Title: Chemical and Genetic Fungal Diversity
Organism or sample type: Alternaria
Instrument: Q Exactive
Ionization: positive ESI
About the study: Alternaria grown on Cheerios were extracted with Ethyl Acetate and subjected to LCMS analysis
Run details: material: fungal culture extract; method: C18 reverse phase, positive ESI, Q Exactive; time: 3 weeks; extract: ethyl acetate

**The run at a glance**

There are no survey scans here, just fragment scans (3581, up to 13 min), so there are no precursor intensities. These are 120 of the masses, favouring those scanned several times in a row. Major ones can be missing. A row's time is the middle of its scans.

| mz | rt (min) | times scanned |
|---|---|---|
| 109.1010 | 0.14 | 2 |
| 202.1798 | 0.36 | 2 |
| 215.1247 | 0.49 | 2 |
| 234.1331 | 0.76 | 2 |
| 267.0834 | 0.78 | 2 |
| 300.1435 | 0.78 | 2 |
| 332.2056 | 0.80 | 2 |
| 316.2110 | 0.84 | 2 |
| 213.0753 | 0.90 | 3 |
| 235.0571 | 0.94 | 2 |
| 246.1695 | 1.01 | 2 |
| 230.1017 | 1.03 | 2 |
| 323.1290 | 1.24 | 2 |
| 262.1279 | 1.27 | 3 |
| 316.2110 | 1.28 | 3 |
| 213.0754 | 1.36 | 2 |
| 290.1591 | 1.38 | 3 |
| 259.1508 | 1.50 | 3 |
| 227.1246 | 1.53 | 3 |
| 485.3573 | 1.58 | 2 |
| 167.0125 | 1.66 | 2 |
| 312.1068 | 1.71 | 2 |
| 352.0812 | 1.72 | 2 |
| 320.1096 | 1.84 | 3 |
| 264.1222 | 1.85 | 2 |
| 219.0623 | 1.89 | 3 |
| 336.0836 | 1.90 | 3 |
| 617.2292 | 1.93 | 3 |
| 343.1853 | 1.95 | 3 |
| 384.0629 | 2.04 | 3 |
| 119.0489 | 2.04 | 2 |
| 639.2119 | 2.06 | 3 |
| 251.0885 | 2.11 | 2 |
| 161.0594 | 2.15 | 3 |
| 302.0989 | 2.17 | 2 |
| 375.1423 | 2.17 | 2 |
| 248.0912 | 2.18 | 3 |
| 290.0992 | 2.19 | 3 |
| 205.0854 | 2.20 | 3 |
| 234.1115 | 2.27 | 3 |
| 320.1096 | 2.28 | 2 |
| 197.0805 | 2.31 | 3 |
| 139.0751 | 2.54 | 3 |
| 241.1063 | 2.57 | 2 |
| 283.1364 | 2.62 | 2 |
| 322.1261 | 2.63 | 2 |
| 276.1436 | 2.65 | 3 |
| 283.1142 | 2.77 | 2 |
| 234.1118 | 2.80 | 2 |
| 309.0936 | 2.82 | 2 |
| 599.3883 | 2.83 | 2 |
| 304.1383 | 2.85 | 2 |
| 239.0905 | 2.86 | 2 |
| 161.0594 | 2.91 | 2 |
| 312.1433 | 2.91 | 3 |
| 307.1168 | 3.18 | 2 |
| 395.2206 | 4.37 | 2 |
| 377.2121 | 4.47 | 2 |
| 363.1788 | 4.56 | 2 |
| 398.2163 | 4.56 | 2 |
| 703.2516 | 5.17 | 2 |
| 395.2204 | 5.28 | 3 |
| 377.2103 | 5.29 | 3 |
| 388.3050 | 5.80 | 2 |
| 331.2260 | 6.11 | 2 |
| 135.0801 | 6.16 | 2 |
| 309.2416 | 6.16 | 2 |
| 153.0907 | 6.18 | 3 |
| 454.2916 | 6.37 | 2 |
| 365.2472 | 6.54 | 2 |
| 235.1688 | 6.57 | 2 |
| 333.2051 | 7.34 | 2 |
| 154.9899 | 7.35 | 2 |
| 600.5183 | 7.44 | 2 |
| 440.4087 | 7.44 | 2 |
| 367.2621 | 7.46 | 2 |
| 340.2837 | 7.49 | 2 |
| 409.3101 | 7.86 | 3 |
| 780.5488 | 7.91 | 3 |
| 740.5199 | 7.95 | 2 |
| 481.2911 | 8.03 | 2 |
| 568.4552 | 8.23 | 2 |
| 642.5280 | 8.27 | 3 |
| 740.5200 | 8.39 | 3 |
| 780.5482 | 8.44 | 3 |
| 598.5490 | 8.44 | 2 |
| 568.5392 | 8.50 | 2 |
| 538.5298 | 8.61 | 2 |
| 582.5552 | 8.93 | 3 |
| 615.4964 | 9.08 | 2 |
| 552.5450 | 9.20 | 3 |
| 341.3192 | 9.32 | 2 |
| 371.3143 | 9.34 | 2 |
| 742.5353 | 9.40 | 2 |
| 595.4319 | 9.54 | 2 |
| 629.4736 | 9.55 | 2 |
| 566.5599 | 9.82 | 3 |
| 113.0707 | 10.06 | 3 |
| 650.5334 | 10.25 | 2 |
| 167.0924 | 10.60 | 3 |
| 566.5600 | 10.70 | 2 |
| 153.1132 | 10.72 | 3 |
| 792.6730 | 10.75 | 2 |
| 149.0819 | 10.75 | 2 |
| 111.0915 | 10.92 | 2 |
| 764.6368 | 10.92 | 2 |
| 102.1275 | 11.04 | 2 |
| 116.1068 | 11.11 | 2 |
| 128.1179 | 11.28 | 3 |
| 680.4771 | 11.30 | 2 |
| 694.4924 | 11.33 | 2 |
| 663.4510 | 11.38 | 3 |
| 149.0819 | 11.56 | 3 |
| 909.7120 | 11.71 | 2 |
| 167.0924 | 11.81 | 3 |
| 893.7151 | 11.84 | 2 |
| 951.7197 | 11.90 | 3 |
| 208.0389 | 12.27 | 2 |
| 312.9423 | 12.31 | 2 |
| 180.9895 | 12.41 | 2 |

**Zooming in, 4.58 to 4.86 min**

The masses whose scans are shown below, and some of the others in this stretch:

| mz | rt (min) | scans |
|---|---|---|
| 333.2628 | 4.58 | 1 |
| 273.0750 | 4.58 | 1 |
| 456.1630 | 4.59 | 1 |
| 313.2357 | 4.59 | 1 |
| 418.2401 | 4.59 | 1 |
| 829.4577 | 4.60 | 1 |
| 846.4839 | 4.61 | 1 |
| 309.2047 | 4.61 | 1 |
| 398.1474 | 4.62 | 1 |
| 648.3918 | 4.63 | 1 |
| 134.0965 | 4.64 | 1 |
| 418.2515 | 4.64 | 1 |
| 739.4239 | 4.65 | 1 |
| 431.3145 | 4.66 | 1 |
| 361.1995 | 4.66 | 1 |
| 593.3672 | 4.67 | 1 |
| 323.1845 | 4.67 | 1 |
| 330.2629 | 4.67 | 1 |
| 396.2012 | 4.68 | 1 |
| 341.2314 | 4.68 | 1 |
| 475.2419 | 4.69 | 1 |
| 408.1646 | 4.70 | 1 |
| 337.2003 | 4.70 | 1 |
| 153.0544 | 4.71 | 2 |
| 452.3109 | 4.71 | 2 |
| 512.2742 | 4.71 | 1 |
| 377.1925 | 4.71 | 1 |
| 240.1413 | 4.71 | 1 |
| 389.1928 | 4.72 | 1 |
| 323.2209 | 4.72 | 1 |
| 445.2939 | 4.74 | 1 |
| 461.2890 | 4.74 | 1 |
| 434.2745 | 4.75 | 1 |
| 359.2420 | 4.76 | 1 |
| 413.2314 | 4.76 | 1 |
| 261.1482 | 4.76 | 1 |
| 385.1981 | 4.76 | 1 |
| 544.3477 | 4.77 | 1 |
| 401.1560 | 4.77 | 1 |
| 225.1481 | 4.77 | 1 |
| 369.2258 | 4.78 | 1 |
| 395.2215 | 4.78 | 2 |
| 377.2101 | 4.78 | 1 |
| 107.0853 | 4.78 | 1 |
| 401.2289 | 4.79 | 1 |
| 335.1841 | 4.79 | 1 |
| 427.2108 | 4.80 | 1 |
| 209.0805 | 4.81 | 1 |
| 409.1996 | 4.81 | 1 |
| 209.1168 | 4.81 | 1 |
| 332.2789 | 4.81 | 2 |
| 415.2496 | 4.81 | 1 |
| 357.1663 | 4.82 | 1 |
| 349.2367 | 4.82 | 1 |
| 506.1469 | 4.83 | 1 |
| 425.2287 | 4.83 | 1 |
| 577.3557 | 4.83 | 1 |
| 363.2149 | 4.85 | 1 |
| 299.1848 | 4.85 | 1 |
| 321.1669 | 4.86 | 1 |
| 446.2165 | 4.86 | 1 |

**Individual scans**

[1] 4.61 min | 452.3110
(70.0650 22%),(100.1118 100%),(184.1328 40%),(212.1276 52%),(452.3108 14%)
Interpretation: Ion C24H42N3O5+, likely [M+H]+ of C24H41N3O5; structure open. (p = 0.81).
Peaks: 70.0650 C4H8N+; 100.1118 C6H14N+; 184.1328 C10H18NO2+; 212.1276 C11H18NO3+; 452.3108 C24H42N3O5+ (precursor)

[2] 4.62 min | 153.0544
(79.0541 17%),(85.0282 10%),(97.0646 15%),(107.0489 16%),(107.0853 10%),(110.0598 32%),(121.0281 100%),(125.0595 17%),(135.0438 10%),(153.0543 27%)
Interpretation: Ion C8H9O3+, likely [M+H]+ of C8H8O3; structure open. (p = 0.79).
Peaks: 79.0541 C6H7+ (loss of C2H2O3); 85.0282 C4H5O2+ (loss of C4H4O); 97.0646 C6H9O+ (loss of C2O2); 107.0489 C7H7O+ (loss of CH2O2); 121.0281 C7H5O2+ (loss of CH4O); 125.0595 C7H9O2+ (loss of CO); 135.0438 C8H7O2+ (loss of H2O); 153.0543 C8H9O3+ (precursor)

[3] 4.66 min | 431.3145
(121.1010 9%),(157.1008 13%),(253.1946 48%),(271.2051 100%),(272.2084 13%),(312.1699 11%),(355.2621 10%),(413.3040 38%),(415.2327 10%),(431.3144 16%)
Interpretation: Ion C27H43O4+, likely [M+H]+ of C27H42O4; structure open. (p = 0.98).
Peaks: 157.1008 C12H13+; 253.1946 C19H25+; 271.2051 C19H27O+; 355.2621 C24H35O2+ (loss of C3H8O2); 413.3040 C27H41O3+ (loss of H2O); 431.3144 C27H43O4+ (precursor)

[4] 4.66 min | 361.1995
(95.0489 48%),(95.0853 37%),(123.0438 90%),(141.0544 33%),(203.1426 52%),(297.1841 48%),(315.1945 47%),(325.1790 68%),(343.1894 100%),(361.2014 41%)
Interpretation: Ion formula C21H29O5+; adduct and structure open. (p = 1.00).
Peaks: 95.0489 C6H7O+; 95.0853 C7H11+; 123.0438 C7H7O2+; 141.0544 C7H9O3+; 203.1426 C14H19O+; 297.1841 C20H25O2+ (loss of CH2O2 + H2O); 315.1945 C20H27O3+ (loss of CH2O2); 325.1790 C21H25O3+ (loss of 2 H2O); 343.1894 C21H27O4+ (loss of H2O); 361.2014 C21H29O5+ (precursor)

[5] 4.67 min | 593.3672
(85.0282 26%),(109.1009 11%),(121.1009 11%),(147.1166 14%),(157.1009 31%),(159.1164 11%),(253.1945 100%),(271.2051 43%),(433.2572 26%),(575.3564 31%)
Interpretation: Ion formula C33H53O9+; adduct and structure open. (p = 1.00).
Peaks: 85.0282 C4H5O2+; 109.1009 C8H13+; 147.1166 C11H15+; 157.1009 C12H13+; 159.1164 C12H15+; 253.1945 C19H25+; 271.2051 C19H27O+; 433.2572 C25H37O6+; 575.3564 C33H51O8+ (loss of H2O)

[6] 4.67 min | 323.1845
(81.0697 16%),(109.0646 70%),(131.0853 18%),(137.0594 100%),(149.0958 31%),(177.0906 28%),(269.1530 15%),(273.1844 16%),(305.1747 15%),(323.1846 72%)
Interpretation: Ion formula C18H27O5+; adduct and structure open. (p = 0.99).
Peaks: 81.0697 C6H9+; 109.0646 C7H9O+; 131.0853 C10H11+; 137.0594 C8H9O2+; 149.0958 C10H13O+; 177.0906 C11H13O2+; 269.1530 C18H21O2+ (loss of 3 H2O); 305.1747 C18H25O4+ (loss of H2O); 323.1846 C18H27O5+ (precursor)

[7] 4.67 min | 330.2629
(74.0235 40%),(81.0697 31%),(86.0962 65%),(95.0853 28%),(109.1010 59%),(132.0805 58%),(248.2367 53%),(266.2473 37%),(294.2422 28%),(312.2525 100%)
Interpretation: Ion C18H36NO4+, likely [M+H]+ of C18H35NO4; structure open. (p = 0.97).
Peaks: 74.0235 C2H4NO2+; 81.0697 C6H9+; 86.0962 C5H12N+; 95.0853 C7H11+; 109.1010 C8H13+; 132.0805 C9H10N+; 248.2367 C17H30N+; 266.2473 C17H32NO+ (loss of CH2O2 + H2O); 294.2422 C18H32NO2+ (loss of 2 H2O); 312.2525 C18H34NO3+ (loss of H2O)

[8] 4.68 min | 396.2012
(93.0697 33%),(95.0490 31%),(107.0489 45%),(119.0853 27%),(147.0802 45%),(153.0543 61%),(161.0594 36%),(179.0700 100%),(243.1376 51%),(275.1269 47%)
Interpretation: Tentative composition C20H30NO7+. (p = 0.61).
Peaks: 93.0697 C7H9+; 95.0490 C6H7O+; 107.0489 C7H7O+; 119.0853 C9H11+; 147.0802 C10H11O+; 153.0543 C8H9O3+; 161.0594 C10H9O2+; 179.0700 C10H11O3+; 243.1376 C16H19O2+; 275.1269 C16H19O4+

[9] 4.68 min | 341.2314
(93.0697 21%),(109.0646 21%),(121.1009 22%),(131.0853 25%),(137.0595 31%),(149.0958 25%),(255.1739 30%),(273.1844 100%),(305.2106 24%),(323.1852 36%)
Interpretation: Ion C19H33O5+, likely [M+H]+ of C19H32O5; structure open. (p = 0.96).
Peaks: 93.0697 C7H9+; 109.0646 C7H9O+; 131.0853 C10H11+; 137.0595 C8H9O2+; 149.0958 C10H13O+; 255.1739 C18H23O+; 273.1844 C18H25O2+; 305.2106 C19H29O3+ (loss of 2 H2O)

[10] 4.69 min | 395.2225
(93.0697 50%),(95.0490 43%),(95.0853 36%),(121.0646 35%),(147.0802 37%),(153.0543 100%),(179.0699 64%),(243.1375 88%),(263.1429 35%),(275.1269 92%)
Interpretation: Fragments with one fitting formula: 153.0543 C8H9O3+, 121.0646 C8H9O+, 95.0853 C7H11+, 95.0490 C6H7O+, 93.0697 C7H9+.

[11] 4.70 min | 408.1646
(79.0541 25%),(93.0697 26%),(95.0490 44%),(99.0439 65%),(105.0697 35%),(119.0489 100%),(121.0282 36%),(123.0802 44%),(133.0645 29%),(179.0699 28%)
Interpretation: Ion C20H26NO8+, likely [M+NH4]+ of C20H22O8; structure open. (p = 0.97).
Peaks: 79.0541 C6H7+; 93.0697 C7H9+; 95.0490 C6H7O+; 99.0439 C5H7O2+; 105.0697 C8H9+; 119.0489 C8H7O+; 121.0282 C7H5O2+; 123.0802 C8H11O+; 133.0645 C9H9O+; 179.0699 C10H11O3+

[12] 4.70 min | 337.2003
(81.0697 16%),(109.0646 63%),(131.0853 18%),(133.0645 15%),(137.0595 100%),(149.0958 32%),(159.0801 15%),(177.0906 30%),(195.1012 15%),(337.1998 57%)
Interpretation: Ion formula C19H29O5+; adduct and structure open. (p = 0.95).
Peaks: 81.0697 C6H9+; 109.0646 C7H9O+; 131.0853 C10H11+; 133.0645 C9H9O+; 137.0595 C8H9O2+; 149.0958 C10H13O+; 159.0801 C11H11O+; 177.0906 C11H13O2+; 195.1012 C11H15O3+; 337.1998 C19H29O5+ (precursor)

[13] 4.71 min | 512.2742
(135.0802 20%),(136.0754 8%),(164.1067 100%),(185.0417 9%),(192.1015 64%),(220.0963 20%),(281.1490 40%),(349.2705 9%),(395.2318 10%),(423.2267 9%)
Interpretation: Ion C28H38N3O6+, likely [M+H]+ of C28H37N3O6; structure open. (p = 0.98).
Peaks: 135.0802 C9H11O+; 136.0754 C8H10NO+; 164.1067 C10H14NO+; 192.1015 C11H14NO2+; 220.0963 C12H14NO3+; 281.1490 C14H21N2O4+; 395.2318 C24H31N2O3+; 423.2267 C25H31N2O4+ (loss of C3H7NO2)

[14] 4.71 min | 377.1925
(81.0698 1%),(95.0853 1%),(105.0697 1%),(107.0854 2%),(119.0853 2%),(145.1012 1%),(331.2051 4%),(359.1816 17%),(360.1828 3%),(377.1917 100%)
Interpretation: Ion C19H30NaO6+, likely [M+Na]+ of C19H30O6; structure open. (p = 0.97).
Peaks: 81.0698 C6H9+; 95.0853 C7H11+; 105.0697 C8H9+; 107.0854 C8H11+; 119.0853 C9H11+; 145.1012 C11H13+; 359.1816 C19H28NaO5+ (loss of H2O); 377.1917 C19H30NaO6+ (precursor)

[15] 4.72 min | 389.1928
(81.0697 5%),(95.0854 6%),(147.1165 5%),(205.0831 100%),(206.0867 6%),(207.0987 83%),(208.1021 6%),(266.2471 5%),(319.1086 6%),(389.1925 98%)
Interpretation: Ion C20H30NaO6+, likely [M+Na]+ of C20H30O6; structure open. (p = 0.70).
Peaks: 81.0697 C6H9+; 95.0854 C7H11+; 147.1165 C11H15+; 205.0831 C10H14NaO3+; 207.0987 C10H16NaO3+; 389.1925 C20H30NaO6+ (precursor)

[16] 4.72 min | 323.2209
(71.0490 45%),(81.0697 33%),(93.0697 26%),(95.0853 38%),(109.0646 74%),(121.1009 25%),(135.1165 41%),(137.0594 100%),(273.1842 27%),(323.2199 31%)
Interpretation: Comes out with scan 9, and together they fit one molecule, C19H32O5, as [M+H]+ there and [M+H-H2O]+ here. That would make the ion C19H31O4+.
Peaks: 71.0490 C4H7O+; 81.0697 C6H9+; 93.0697 C7H9+; 95.0853 C7H11+; 109.0646 C7H9O+; 135.1165 C10H15+; 137.0594 C8H9O2+; 273.1842 C18H25O2+; 323.2199 C19H31O4+ (precursor)

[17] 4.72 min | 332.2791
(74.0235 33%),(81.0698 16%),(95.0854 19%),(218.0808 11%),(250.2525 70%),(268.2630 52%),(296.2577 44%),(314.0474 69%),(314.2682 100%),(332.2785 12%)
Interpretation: Ion C18H38NO4+, likely [M+H]+ of C18H37NO4; structure open. (p = 0.98).
Possible structures for C18H37NO4 [M+H]+ (probability): Simplifungin, CCCCCCC(O)CCCCCCCCC(O)C(N)C(=O)O 10%; CCCCCCCCCCCCCC(O)CC(O)C(N)C(=O)O (in silico) 3%; other 87%
Peaks: 74.0235 C2H4NO2+; 81.0698 C6H9+; 95.0854 C7H11+; 250.2525 C17H32N+; 268.2630 C17H34NO+ (loss of CH2O2 + H2O); 296.2577 C18H34NO2+ (loss of 2 H2O); 314.2682 C18H36NO3+ (loss of H2O); 332.2785 C18H38NO4+ (precursor)

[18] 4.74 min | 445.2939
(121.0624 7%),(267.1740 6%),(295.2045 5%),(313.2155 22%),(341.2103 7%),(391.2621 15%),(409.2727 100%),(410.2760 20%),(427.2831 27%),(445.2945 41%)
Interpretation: Ion C27H41O5+, likely [M+H]+ of C27H40O5; structure open. (p = 0.92).
Peaks: 267.1740 C19H23O+; 295.2045 C21H27O+; 313.2155 C21H29O2+; 341.2103 C22H29O3+; 391.2621 C27H35O2+ (loss of 3 H2O); 409.2727 C27H37O3+ (loss of 2 H2O); 427.2831 C27H39O4+ (loss of H2O); 445.2945 C27H41O5+ (precursor)

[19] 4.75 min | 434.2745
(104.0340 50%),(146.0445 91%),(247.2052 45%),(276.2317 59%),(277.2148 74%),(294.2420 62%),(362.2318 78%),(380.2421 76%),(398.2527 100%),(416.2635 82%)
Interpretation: Ion C22H36N5O4+, likely [M+NH4]+ of C22H32N4O4; structure open. (p = 0.89). Class: Carboxylic acids and derivatives. A better scan would help confirm this.
Peaks: 104.0340 C3H6NO3+; 146.0445 C5H8NO4+; 247.2052 C17H27O+; 276.2317 C18H30NO+; 277.2148 C18H29O2+; 294.2420 C18H32NO2+; 380.2421 C19H32N4O4+•; 416.2635 C22H34N5O3+ (loss of H2O)

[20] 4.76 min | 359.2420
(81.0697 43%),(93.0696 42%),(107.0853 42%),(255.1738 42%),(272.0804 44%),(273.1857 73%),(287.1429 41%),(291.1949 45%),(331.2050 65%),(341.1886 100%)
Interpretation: Tentative composition C19H35O6+. Another ion of the same compound would help confirm this. (p = 0.58).
Peaks: 81.0697 C6H9+; 93.0696 C7H9+; 107.0853 C8H11+; 255.1738 C18H23O+; 291.1949 C18H27O3+

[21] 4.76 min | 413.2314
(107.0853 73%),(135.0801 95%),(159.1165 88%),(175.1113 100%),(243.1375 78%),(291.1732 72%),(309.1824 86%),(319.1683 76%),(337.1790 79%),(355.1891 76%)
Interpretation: Tentative composition C25H33O5+. Another ion of the same compound would help confirm this. (p = 0.78).
Peaks: 107.0853 C8H11+; 135.0801 C9H11O+; 159.1165 C12H15+; 175.1113 C12H15O+; 243.1375 C16H19O2+; 291.1732 C21H23O+; 319.1683 C22H23O2+; 337.1790 C22H25O3+ (loss of C3H8O2); 355.1891 C22H27O4+ (loss of C3H6O)

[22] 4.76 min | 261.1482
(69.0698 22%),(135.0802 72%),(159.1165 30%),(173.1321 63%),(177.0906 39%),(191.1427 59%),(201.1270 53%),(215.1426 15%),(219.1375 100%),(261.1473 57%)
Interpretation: Ion formula C16H21O3+; adduct and structure open. (p = 1.00).
Peaks: 69.0698 C5H9+; 135.0802 C9H11O+; 159.1165 C12H15+; 173.1321 C13H17+ (loss of C3H4O3); 177.0906 C11H13O2+ (loss of C5H8O); 191.1427 C13H19O+ (loss of C3H2O2); 201.1270 C14H17O+ (loss of C2H4O2); 215.1426 C15H19O+ (loss of CH2O2); 219.1375 C14H19O2+ (loss of C2H2O); 261.1473 C16H21O3+ (precursor)

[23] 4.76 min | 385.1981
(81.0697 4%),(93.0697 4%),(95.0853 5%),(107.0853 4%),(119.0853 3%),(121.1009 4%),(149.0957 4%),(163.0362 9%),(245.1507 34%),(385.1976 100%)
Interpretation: Ion C21H30NaO5+, likely [M+Na]+ of C21H30O5; structure open. (p = 0.92).
Peaks: 81.0697 C6H9+; 93.0697 C7H9+; 95.0853 C7H11+; 107.0853 C8H11+; 119.0853 C9H11+; 149.0957 C10H13O+; 163.0362 C7H8NaO3+; 245.1507 C14H22NaO2+; 385.1976 C21H30NaO5+ (precursor)

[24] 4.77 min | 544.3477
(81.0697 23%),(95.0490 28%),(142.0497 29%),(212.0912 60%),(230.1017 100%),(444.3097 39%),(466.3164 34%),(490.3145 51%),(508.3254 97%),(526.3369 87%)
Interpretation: Ranked ion formulas (unconfirmed): C28H50NO9+ 0.68. The first would be C28H49NO9 as [M+H]+. Assuming C28H50NO9+: fragments: 526.3369 C28H48NO8+, 508.3254 C28H46NO7+, 490.3145 C28H44NO6+, 466.3164 C26H44NO6+, 444.3097 C27H42NO4+, 230.1017 C10H16NO5+, 212.0912 C10H14NO4+, 142.0497 C6H8NO3+, 95.0490 C6H7O+, 81.0697 C6H9+. Losses from the precursor: H2O to 526.3369.

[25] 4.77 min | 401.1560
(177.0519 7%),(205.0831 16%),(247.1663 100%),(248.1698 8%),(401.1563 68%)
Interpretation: Tentative composition C20H26NaO7+.

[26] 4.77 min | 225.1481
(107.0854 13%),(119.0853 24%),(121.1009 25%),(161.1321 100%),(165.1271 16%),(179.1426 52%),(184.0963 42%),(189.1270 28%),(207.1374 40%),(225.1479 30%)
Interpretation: Ion C13H21O3+, likely [M+H]+ of C13H20O3; structure open. (p = 0.87).
Peaks: 107.0854 C8H11+; 119.0853 C9H11+; 161.1321 C12H17+ (loss of CH2O2 + H2O); 165.1271 C11H17O+ (loss of C2H4O2); 179.1426 C12H19O+ (loss of CH2O2); 189.1270 C13H17O+ (loss of 2 H2O); 207.1374 C13H19O2+ (loss of H2O); 225.1479 C13H21O3+ (precursor)

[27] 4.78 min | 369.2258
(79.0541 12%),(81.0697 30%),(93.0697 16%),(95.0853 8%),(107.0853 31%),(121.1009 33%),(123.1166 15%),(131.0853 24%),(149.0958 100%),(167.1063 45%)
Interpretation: Ion formula C20H33O6+; adduct and structure open. (p = 0.99).
Peaks: 79.0541 C6H7+; 81.0697 C6H9+; 93.0697 C7H9+; 95.0853 C7H11+; 107.0853 C8H11+; 123.1166 C9H15+; 131.0853 C10H11+; 149.0958 C10H13O+; 167.1063 C10H15O2+

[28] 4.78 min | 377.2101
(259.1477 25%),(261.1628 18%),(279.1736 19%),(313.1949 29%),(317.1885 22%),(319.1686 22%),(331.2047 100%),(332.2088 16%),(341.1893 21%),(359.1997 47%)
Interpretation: Ion formula C25H29O3+; adduct and structure open. (p = 0.99).
Peaks: 259.1477 C20H19+; 261.1628 C20H21+; 279.1736 C20H23O+ (loss of C5H6O2); 313.1949 C24H25+ (loss of CH2O2 + H2O); 317.1885 C23H25O+ (loss of C2H4O2); 319.1686 C22H23O2+ (loss of C3H6O); 331.2047 C24H27O+ (loss of CH2O2); 341.1893 C25H25O+ (loss of 2 H2O); 359.1997 C25H27O2+ (loss of H2O)

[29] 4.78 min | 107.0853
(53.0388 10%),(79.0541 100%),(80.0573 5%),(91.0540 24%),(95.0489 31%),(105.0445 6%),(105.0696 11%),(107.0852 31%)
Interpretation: Tentative composition C8H11+. (p = 0.82).
Peaks: 53.0388 C4H5+ (loss of C4H6); 79.0541 C6H7+ (loss of C2H4); 91.0540 C7H7+ (loss of CH4); 107.0852 C8H11+ (precursor)

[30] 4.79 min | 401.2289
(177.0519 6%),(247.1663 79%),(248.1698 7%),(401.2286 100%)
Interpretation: Ion C22H34NaO5+, likely [M+Na]+ of C22H34O5; structure open. (p = 1.00).
Possible structures for C22H34O5 [M+Na]+ (probability): Tricycloalternarene 7b, COC1CCC2=C(CC3C(C(C)CCC(O)C(C)(C)O)=CCC3(C)O2)C1=O 9%; Tricycloalternarene 7a, COC1CCC(=O)C2=C1OC1(C)CC=C(C(C)CCC(O)C(C)(C)O)C1C2 7%; other 84%
Peaks: 177.0519 C8H10NaO3+; 247.1663 C14H24NaO2+; 401.2286 C22H34NaO5+ (precursor)

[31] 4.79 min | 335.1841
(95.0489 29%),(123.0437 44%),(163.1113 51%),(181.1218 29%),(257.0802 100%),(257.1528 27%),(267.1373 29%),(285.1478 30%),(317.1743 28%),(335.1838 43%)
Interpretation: Ion C19H27O5+, likely [M+H]+ of C19H26O5; structure open. (p = 0.75).
Peaks: 95.0489 C6H7O+; 123.0437 C7H7O2+; 163.1113 C11H15O+; 181.1218 C11H17O2+; 257.1528 C17H21O2+ (loss of C2H6O3); 267.1373 C18H19O2+; 285.1478 C18H21O3+; 317.1743 C19H25O4+ (loss of H2O); 335.1838 C19H27O5+ (precursor)

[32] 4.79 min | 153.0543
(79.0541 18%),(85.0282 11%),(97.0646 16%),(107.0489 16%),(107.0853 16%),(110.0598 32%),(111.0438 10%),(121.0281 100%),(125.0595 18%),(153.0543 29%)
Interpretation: Ion C8H9O3+, likely [M+H]+ of C8H8O3; structure open. (p = 0.79).
Peaks: 79.0541 C6H7+ (loss of C2H2O3); 85.0282 C4H5O2+ (loss of C4H4O); 97.0646 C6H9O+ (loss of C2O2); 107.0489 C7H7O+ (loss of CH2O2); 111.0438 C6H7O2+ (loss of C2H2O); 121.0281 C7H5O2+ (loss of CH4O); 125.0595 C7H9O2+ (loss of CO); 153.0543 C8H9O3+ (precursor)

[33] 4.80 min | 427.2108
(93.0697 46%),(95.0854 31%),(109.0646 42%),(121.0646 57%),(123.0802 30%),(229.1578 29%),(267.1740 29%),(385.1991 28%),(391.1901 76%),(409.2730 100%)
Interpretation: Ion C25H31O6+, likely [M+H]+ of C25H30O6; structure open. (p = 0.83).
Peaks: 93.0697 C7H9+; 95.0854 C7H11+; 109.0646 C7H9O+; 121.0646 C8H9O+; 123.0802 C8H11O+; 229.1578 C16H21O+; 267.1740 C19H23O+; 385.1991 C23H29O5+ (loss of C2H2O); 391.1901 C25H27O4+ (loss of 2 H2O)

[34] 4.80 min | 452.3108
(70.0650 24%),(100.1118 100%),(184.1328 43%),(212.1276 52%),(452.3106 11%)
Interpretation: Ion C24H42N3O5+, likely [M+H]+ of C24H41N3O5; structure open. (p = 0.81).
Peaks: 70.0650 C4H8N+; 100.1118 C6H14N+; 184.1328 C10H18NO2+; 212.1276 C11H18NO3+; 452.3106 C24H42N3O5+ (precursor)

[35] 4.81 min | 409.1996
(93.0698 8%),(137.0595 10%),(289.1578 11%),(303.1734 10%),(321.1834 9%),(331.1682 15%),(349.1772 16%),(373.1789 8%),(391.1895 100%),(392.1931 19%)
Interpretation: Appears at about the same time as scan 33, and together they fit one molecule, C25H30O6, as [M+H]+ there and [M+H-H2O]+ here. The ion is then C25H29O5+.
Peaks: 93.0698 C7H9+; 137.0595 C8H9O2+; 289.1578 C21H21O+; 303.1734 C22H23O+; 321.1834 C22H25O2+ (loss of C3H4O3); 331.1682 C23H23O2+ (loss of C2H6O3); 373.1789 C25H25O3+ (loss of 2 H2O); 391.1895 C25H27O4+ (loss of H2O)

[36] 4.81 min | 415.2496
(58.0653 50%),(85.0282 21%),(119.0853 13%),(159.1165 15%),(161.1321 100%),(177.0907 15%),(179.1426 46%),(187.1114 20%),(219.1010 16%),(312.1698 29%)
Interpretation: Fragments with one fitting formula: 161.1321 C12H17+, 159.1165 C12H15+, 119.0853 C9H11+, 85.0282 C4H5O2+, 58.0653 C3H8N+.

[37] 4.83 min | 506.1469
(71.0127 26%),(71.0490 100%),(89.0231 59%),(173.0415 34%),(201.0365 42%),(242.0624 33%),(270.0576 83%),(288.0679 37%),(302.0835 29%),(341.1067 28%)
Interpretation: Ranked ion formulas (unconfirmed): C18H29NNaO14+ 0.35. Fragments with one fitting formula: 89.0231 C3H5O3+, 71.0490 C4H7O+, 71.0127 C3H3O2+.

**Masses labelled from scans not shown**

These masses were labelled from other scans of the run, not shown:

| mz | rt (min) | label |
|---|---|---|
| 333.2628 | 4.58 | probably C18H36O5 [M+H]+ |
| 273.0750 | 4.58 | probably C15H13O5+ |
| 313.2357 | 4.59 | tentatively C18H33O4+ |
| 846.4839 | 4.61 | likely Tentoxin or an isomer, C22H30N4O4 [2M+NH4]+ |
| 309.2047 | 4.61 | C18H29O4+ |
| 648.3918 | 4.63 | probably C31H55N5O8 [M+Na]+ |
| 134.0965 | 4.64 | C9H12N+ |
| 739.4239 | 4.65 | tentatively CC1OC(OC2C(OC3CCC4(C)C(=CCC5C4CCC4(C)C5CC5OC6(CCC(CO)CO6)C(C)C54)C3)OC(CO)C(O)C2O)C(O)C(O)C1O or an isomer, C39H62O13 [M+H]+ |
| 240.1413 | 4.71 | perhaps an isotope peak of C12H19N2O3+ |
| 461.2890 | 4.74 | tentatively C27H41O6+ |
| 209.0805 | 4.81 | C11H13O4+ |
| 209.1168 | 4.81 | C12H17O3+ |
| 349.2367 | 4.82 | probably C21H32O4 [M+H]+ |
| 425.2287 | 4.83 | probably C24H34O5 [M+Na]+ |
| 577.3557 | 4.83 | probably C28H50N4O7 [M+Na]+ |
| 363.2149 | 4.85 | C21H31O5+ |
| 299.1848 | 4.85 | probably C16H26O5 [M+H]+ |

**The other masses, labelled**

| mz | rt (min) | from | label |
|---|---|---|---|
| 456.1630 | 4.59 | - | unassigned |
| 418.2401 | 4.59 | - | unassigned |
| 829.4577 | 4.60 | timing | probably [2M+H]+ of the molecule that gives 846.4839 (likely Tentoxin or an isomer) |
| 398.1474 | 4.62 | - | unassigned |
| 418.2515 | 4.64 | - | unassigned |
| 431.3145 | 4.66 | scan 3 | probably C27H42O4 [M+H]+ |
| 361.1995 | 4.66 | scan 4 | C21H29O5+ |
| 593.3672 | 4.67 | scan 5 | C33H53O9+ |
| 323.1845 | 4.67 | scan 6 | C18H27O5+ |
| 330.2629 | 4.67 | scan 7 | probably C18H35NO4 [M+H]+ |
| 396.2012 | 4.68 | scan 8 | tentatively C20H30NO7+ |
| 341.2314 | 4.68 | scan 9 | probably C19H32O5 [M+H]+ |
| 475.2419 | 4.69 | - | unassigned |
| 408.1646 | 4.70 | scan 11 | probably C20H22O8 [M+NH4]+ |
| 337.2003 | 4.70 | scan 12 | C19H29O5+ |
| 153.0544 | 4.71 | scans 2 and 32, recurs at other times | probably C8H8O3 [M+H]+ (perhaps background, or a peak's tail) |
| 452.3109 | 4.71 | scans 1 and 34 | probably C24H41N3O5 [M+H]+ |
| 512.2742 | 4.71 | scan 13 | probably C28H37N3O6 [M+H]+ |
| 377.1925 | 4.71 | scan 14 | probably C19H30O6 [M+Na]+ |
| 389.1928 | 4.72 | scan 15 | probably C20H30O6 [M+Na]+ |
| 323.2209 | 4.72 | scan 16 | C19H31O4+ |
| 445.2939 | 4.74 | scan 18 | probably C27H40O5 [M+H]+ |
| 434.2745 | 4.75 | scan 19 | probably C22H32N4O4 [M+NH4]+ |
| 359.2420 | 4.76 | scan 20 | tentatively C19H35O6+ |
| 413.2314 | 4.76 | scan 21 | tentatively C25H33O5+ |
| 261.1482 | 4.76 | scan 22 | C16H21O3+ |
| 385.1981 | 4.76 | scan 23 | probably C21H30O5 [M+Na]+ |
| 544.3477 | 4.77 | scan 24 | unassigned |
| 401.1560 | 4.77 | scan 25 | tentatively C20H26NaO7+ |
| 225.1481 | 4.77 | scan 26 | probably C13H20O3 [M+H]+ |
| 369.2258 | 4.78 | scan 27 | C20H33O6+ |
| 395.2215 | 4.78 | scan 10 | unassigned |
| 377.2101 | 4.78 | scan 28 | C25H29O3+ |
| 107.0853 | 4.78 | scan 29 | tentatively C8H11+ |
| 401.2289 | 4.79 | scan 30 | probably C22H34O5 [M+Na]+ |
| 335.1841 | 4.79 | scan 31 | probably C19H26O5 [M+H]+ |
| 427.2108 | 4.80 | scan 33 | probably C25H30O6 [M+H]+ |
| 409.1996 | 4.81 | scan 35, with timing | probably [M+H-H2O]+ of the molecule that gives 427.2108 (C25H30O6) |
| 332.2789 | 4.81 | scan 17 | probably C18H37NO4 [M+H]+ |
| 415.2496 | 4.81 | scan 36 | unassigned |
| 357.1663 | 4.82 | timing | probably [M+Na]+ of the molecule that gives 335.1841 (C19H26O5) |
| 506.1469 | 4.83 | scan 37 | unassigned |
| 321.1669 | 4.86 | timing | probably [M+Na]+ of the molecule that gives 299.1848 (C16H26O5) |
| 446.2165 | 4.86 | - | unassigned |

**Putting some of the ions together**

- At 4.61 min, 2 masses probably come from one molecule, likely Tentoxin or an isomer (C22H30N4O4): 846.4839 [2M+NH4]+ and 829.4577 [2M+H]+.
- At 4.79 min, 2 masses probably come from one molecule, C19H26O5: 335.1841 [M+H]+ and 357.1663 [M+Na]+.
- At 4.80 min, 2 masses probably come from one molecule, C25H30O6: 427.2108 [M+H]+ and 409.1996 [M+H-H2O]+.
- At 4.85 min, 2 masses probably come from one molecule, C16H26O5: 299.1848 [M+H]+ and 321.1669 [M+Na]+.